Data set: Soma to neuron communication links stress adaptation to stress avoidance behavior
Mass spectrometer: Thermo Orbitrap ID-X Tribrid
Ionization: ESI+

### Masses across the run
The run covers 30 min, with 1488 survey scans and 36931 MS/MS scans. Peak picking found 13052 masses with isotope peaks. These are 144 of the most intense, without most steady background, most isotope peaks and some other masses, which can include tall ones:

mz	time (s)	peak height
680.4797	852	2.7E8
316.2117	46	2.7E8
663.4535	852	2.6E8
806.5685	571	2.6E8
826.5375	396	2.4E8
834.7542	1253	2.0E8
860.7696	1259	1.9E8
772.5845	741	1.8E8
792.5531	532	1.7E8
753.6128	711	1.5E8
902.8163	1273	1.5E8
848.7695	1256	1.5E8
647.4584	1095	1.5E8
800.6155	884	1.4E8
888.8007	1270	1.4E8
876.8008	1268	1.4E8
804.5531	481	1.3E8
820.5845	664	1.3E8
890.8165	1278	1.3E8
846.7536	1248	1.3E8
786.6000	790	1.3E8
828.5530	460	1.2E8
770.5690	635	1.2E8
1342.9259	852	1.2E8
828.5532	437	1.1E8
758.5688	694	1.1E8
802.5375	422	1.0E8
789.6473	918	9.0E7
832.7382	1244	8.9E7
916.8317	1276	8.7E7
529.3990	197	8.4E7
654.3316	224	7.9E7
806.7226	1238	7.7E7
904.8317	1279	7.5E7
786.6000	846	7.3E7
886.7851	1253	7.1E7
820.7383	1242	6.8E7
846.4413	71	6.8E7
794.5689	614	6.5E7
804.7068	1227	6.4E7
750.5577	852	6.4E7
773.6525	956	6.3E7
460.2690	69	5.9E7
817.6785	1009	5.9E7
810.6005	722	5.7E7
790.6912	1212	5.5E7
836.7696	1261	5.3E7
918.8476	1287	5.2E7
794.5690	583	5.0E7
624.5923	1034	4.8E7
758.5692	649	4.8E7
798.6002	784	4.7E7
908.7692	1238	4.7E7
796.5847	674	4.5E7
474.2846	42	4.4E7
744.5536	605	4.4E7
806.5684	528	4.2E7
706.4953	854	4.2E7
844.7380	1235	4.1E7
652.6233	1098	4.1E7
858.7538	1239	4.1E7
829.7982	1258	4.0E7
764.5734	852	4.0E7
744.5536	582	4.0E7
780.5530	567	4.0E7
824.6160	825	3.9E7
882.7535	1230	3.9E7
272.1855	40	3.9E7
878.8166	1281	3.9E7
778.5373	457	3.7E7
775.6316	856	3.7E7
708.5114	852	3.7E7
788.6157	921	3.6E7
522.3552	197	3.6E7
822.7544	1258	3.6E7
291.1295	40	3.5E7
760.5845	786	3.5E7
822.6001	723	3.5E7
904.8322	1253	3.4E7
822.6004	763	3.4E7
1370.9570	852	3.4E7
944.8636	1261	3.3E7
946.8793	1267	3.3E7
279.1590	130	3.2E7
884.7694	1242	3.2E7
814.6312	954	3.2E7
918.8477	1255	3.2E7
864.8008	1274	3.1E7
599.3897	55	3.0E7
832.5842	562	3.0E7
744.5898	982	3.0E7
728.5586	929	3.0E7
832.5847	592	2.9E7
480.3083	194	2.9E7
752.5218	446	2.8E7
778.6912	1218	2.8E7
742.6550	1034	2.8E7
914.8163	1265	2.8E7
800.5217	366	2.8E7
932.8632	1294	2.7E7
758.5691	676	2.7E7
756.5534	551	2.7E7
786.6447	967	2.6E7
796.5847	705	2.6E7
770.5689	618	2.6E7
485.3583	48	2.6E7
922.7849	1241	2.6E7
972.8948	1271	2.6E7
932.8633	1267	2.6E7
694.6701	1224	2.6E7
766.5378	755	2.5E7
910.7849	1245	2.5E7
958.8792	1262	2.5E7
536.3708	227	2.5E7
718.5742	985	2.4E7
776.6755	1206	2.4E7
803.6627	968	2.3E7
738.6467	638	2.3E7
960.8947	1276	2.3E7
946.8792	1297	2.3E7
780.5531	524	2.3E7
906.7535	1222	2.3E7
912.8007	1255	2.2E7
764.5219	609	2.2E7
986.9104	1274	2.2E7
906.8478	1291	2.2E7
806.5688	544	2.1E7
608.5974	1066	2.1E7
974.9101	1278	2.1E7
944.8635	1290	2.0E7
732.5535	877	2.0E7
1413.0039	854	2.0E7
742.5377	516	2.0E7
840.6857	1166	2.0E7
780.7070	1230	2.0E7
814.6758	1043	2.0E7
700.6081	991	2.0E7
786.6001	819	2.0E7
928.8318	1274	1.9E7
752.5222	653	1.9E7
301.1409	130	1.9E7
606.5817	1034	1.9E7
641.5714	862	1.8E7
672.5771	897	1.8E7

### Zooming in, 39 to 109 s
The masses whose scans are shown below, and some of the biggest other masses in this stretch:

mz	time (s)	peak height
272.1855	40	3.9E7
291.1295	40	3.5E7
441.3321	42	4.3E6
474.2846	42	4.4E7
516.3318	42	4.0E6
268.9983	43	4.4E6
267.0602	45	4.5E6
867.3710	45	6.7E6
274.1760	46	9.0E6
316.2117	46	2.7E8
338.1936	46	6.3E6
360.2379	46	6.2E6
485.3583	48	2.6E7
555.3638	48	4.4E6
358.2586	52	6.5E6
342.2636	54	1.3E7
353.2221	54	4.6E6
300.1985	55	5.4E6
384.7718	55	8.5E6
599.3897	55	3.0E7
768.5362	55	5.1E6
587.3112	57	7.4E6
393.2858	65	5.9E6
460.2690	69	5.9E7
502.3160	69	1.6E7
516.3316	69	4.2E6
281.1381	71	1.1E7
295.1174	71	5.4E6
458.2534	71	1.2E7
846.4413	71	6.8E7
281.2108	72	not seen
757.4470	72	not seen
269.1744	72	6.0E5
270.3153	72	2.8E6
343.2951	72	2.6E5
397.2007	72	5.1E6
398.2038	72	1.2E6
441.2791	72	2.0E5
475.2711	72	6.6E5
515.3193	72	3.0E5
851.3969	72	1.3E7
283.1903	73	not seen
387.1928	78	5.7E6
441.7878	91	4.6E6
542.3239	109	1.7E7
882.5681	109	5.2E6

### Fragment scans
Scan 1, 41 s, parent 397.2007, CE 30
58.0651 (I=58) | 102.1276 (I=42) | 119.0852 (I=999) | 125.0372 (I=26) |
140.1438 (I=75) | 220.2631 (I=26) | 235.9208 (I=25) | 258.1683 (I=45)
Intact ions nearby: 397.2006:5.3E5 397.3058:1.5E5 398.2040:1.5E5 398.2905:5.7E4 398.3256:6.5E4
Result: The ion is C24H29O5+. This scan alone may not settle the call.
Annotated peaks:
  119.0852 C9H11+
Ranked candidates for C24H30O6 [M+H-H2O]+:
  Dimethyldibenzylidene sorbitol, Cc1ccc(C2OC3COC(c4ccc(C)c(C)c4)OC3C(C(O)CO)O2)cc1C, p=0.17
  Cc1ccc(C)c(C2OC3COC(c4cc(C)ccc4C)OC3C(C(O)CO)O2)c1, p=0.06
  not listed, p=0.77

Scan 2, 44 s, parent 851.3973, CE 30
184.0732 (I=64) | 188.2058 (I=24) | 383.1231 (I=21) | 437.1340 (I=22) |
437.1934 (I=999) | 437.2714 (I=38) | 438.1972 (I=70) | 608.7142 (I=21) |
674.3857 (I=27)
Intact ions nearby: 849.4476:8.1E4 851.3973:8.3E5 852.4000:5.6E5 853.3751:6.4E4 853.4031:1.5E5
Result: Best ion formula, uncertain: C48H60NaO12+.
Annotated peaks:
  437.1934 C24H30NaO6+

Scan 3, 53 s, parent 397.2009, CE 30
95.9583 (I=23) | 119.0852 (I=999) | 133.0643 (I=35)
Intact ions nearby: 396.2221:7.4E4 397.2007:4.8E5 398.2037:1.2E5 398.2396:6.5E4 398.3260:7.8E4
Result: The ion is C24H29O5+.
Annotated peaks:
  119.0852 C9H11+

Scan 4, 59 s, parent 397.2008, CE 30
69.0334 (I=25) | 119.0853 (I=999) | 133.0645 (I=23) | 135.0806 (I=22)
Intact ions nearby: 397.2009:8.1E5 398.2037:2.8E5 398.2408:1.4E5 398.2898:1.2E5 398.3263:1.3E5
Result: The ion is C24H29O5+.
Annotated peaks:
  119.0853 C9H11+

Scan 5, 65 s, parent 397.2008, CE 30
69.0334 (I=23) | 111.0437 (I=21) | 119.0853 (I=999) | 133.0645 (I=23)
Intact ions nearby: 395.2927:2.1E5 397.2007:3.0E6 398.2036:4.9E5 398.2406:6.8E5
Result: The ion is C24H29O5+.
Annotated peaks:
  119.0853 C9H11+

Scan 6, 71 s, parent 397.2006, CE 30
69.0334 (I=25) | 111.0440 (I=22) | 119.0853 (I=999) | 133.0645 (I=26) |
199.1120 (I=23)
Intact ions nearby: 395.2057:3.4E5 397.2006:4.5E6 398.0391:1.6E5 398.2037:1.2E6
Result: The ion is C24H29O5+.
Annotated peaks:
  119.0853 C9H11+
Ranked candidates for C24H30O6 [M+H-H2O]+:
  Dimethyldibenzylidene sorbitol, Cc1ccc(C2OC3COC(c4ccc(C)c(C)c4)OC3C(C(O)CO)O2)cc1C, p=0.21
  Cc1ccc(C)c(C2OC3COC(c4cc(C)ccc4C)OC3C(C(O)CO)O2)c1, p=0.07
  not listed, p=0.72

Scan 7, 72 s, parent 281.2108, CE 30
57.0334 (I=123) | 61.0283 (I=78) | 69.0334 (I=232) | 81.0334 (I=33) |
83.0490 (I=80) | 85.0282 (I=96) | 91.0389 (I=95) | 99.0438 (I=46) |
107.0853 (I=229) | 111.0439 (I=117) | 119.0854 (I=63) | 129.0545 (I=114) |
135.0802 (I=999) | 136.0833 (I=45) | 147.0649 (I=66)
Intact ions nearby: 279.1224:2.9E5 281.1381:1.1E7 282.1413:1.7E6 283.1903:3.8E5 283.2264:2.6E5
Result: Best ion formula, uncertain: C17H29O3+.
Annotated peaks:
  135.0802 C9H11O+
  129.0545 C6H9O3+
  119.0854 C9H11+
  111.0439 C6H7O2+
  107.0853 C8H11+
  99.0438 C5H7O2+
  91.0389 C3H7O3+
  85.0282 C4H5O2+
  83.0490 C5H7O+
  69.0334 C4H5O+
  61.0283 C2H5O2+
  57.0334 C3H5O+
Ranked candidates for C17H28O3 [M+H]+:
  Dihydropanaxacol, CCCCCCCC(O)C(O)CC#CC#CC(O)CC, p=0.12
  not listed, p=0.88

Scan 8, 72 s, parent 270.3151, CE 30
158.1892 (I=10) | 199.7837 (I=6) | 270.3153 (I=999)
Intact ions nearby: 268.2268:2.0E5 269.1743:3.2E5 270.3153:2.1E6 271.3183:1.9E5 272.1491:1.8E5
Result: Best ion formula, uncertain: C18H40N+. This scan alone may not settle the call.
Annotated peaks:
  270.3153 C18H40N+ (precursor)
  158.1892 C10H24N+

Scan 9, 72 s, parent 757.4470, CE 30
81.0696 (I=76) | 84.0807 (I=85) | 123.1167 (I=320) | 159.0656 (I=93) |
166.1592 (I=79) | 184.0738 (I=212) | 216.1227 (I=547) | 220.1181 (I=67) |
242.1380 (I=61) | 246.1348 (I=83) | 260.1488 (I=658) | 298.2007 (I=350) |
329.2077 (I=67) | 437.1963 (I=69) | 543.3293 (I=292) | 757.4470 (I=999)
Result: By mass alone: 123.1167 C9H15+, 84.0807 C5H10N+, 81.0696 C6H9+.

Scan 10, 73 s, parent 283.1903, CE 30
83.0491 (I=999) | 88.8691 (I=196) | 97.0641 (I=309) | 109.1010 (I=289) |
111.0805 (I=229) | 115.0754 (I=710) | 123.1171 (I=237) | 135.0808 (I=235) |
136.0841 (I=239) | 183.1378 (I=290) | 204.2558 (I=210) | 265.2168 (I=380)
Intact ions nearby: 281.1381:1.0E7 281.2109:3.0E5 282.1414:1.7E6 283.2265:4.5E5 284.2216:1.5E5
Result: The ion is C16H27O4+.
Annotated peaks:
  183.1378 C11H19O2+
  135.0808 C9H11O+
  123.1171 C9H15+
  115.0754 C6H11O2+
  111.0805 C7H11O+
  109.1010 C8H13+
  97.0641 C6H9O+
  83.0491 C5H7O+

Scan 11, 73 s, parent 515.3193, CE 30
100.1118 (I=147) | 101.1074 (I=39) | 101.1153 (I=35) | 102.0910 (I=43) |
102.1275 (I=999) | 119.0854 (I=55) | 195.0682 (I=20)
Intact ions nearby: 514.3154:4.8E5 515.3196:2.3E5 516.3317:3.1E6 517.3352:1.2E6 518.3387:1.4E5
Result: Best ion formula, uncertain: C30H44NO6+. The selected precursor is its M+1 isotope peak.

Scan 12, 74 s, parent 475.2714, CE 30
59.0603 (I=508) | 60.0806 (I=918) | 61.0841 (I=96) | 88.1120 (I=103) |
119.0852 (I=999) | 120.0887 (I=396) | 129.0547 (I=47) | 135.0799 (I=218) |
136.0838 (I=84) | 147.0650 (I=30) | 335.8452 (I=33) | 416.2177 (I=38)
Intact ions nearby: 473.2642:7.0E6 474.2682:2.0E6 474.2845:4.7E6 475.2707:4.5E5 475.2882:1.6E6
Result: By mass alone: 135.0799 C9H11O+, 119.0852 C9H11+, 88.1120 C5H14N+, 60.0806 C3H10N+, 59.0603 C2H7N2+. The spectrum may be mixed.

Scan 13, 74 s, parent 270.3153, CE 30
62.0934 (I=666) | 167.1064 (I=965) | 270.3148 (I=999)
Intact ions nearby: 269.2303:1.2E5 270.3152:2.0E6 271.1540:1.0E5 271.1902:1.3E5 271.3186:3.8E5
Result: Best ion formula, uncertain: C18H40N+. This scan alone may not settle the call. Much of the strong signal is not assigned to this ion.

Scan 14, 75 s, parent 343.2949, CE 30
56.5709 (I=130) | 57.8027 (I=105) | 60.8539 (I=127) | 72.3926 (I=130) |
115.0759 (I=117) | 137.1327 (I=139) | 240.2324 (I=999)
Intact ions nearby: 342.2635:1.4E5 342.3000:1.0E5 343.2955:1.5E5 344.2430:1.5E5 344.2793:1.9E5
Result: Best ion formula, uncertain: C19H39N2O3+.
Annotated peaks:
  240.2324 C15H30NO+
  137.1327 C10H17+
  115.0759 C6H11O2+

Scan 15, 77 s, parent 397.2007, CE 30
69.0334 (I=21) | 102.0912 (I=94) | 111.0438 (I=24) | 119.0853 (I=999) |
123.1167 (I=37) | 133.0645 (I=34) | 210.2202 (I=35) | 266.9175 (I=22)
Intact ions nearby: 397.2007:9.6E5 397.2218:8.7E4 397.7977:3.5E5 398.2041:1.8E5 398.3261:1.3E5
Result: The ion is C24H29O5+.
Annotated peaks:
  119.0853 C9H11+
Ranked candidates for C24H30O6 [M+H-H2O]+:
  Dimethyldibenzylidene sorbitol, Cc1ccc(C2OC3COC(c4ccc(C)c(C)c4)OC3C(C(O)CO)O2)cc1C, p=0.21
  Cc1ccc(C)c(C2OC3COC(c4cc(C)ccc4C)OC3C(C(O)CO)O2)c1, p=0.07
  not listed, p=0.72

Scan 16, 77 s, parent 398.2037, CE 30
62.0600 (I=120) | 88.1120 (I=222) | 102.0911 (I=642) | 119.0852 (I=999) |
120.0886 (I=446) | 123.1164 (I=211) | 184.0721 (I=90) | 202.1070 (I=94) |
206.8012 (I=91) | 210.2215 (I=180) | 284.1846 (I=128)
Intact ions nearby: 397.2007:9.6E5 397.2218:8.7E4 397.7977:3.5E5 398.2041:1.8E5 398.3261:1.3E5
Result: The ion is C24H29O5+. The selected precursor is its M+1 isotope peak. The spectrum may be mixed.

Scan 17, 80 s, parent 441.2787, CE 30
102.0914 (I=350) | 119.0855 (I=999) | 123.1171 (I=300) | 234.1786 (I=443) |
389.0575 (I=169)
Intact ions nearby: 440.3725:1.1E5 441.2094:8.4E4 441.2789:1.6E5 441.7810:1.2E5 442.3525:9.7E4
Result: By mass alone: 119.0855 C9H11+, 102.0914 C5H12NO+. The spectrum may be mixed.

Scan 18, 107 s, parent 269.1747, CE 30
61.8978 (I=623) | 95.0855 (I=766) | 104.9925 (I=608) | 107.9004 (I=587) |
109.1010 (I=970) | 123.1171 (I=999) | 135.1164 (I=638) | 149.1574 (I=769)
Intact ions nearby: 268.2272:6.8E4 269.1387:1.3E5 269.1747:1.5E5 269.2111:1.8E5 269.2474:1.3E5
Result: Likely formula C15H24O4 ([M+H]+, ion C15H25O4+). This scan alone may not settle the call. The spectrum may be mixed.
Annotated peaks:
  135.1164 C10H15+
  123.1171 C9H15+
  109.1010 C8H13+
  95.0855 C7H11+
Ranked candidates for C15H24O4 [M+H]+:
  Sterostrein S, CC1=C(CCO)C(C)(O)C2CC(C)(C)C(O)C2C1=O, p=0.25
  Deoxydihydro-artemisinin, CC1CCC2C(C)C(O)OC3OC4(C)CCC1C32O4, p=0.04
  CC1CCC2C(C)COC3OC4(C)CCC1C32OO4, p=0.04
  CC(C)C1CCC2(C)CC3OOC12C=CC3(C)OO, p=0.03
  CC1CCCC2(C)CC3OOC12C=C3C(C)(C)OO, p=0.03
  not listed, p=0.61

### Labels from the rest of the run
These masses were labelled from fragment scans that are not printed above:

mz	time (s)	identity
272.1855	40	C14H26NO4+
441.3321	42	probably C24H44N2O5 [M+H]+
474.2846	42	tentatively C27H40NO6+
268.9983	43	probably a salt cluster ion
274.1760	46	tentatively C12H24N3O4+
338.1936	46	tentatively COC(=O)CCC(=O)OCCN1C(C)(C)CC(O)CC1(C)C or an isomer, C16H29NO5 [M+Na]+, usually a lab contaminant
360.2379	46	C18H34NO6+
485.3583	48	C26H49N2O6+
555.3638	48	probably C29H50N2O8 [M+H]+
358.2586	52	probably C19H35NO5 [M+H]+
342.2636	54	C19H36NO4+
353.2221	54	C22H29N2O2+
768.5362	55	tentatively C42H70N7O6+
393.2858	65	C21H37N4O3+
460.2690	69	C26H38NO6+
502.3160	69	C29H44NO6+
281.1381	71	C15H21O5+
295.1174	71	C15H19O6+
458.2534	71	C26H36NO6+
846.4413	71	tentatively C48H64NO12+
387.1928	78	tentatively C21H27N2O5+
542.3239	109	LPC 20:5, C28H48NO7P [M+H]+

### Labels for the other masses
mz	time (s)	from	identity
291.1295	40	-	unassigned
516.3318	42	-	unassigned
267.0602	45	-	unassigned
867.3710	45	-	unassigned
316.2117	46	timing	probably [M+H]+ of the molecule that gives 338.1936 (tentatively COC(=O)CCC(=O)OCCN1C(C)(C)CC(O)CC1(C)C or an isomer), usually a lab contaminant
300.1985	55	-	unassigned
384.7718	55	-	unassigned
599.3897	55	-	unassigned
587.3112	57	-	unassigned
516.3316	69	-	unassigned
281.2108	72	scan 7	tentatively C17H29O3+ (not in the survey scan, so doubtful)
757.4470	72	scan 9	unassigned
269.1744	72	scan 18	probably C15H24O4 [M+H]+ (the spectrum may be mixed)
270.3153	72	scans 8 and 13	tentatively C18H40N+
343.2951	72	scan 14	tentatively C19H39N2O3+
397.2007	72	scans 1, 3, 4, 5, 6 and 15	probably C24H29O5+
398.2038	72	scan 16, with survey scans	probably an isotope peak of 397.2007
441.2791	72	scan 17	unassigned
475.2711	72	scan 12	unassigned
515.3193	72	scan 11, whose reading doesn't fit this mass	unassigned
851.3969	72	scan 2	tentatively C48H60NaO12+
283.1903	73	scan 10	C16H27O4+ (not in the survey scan, so doubtful)
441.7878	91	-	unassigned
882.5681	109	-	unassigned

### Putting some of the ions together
- At 46 s, 2 masses probably come from one molecule, tentatively COC(=O)CCC(=O)OCCN1C(C)(C)CC(O)CC1(C)C or an isomer (C16H29NO5), usually a lab contaminant: 338.1936 [M+Na]+ and 316.2117 [M+H]+.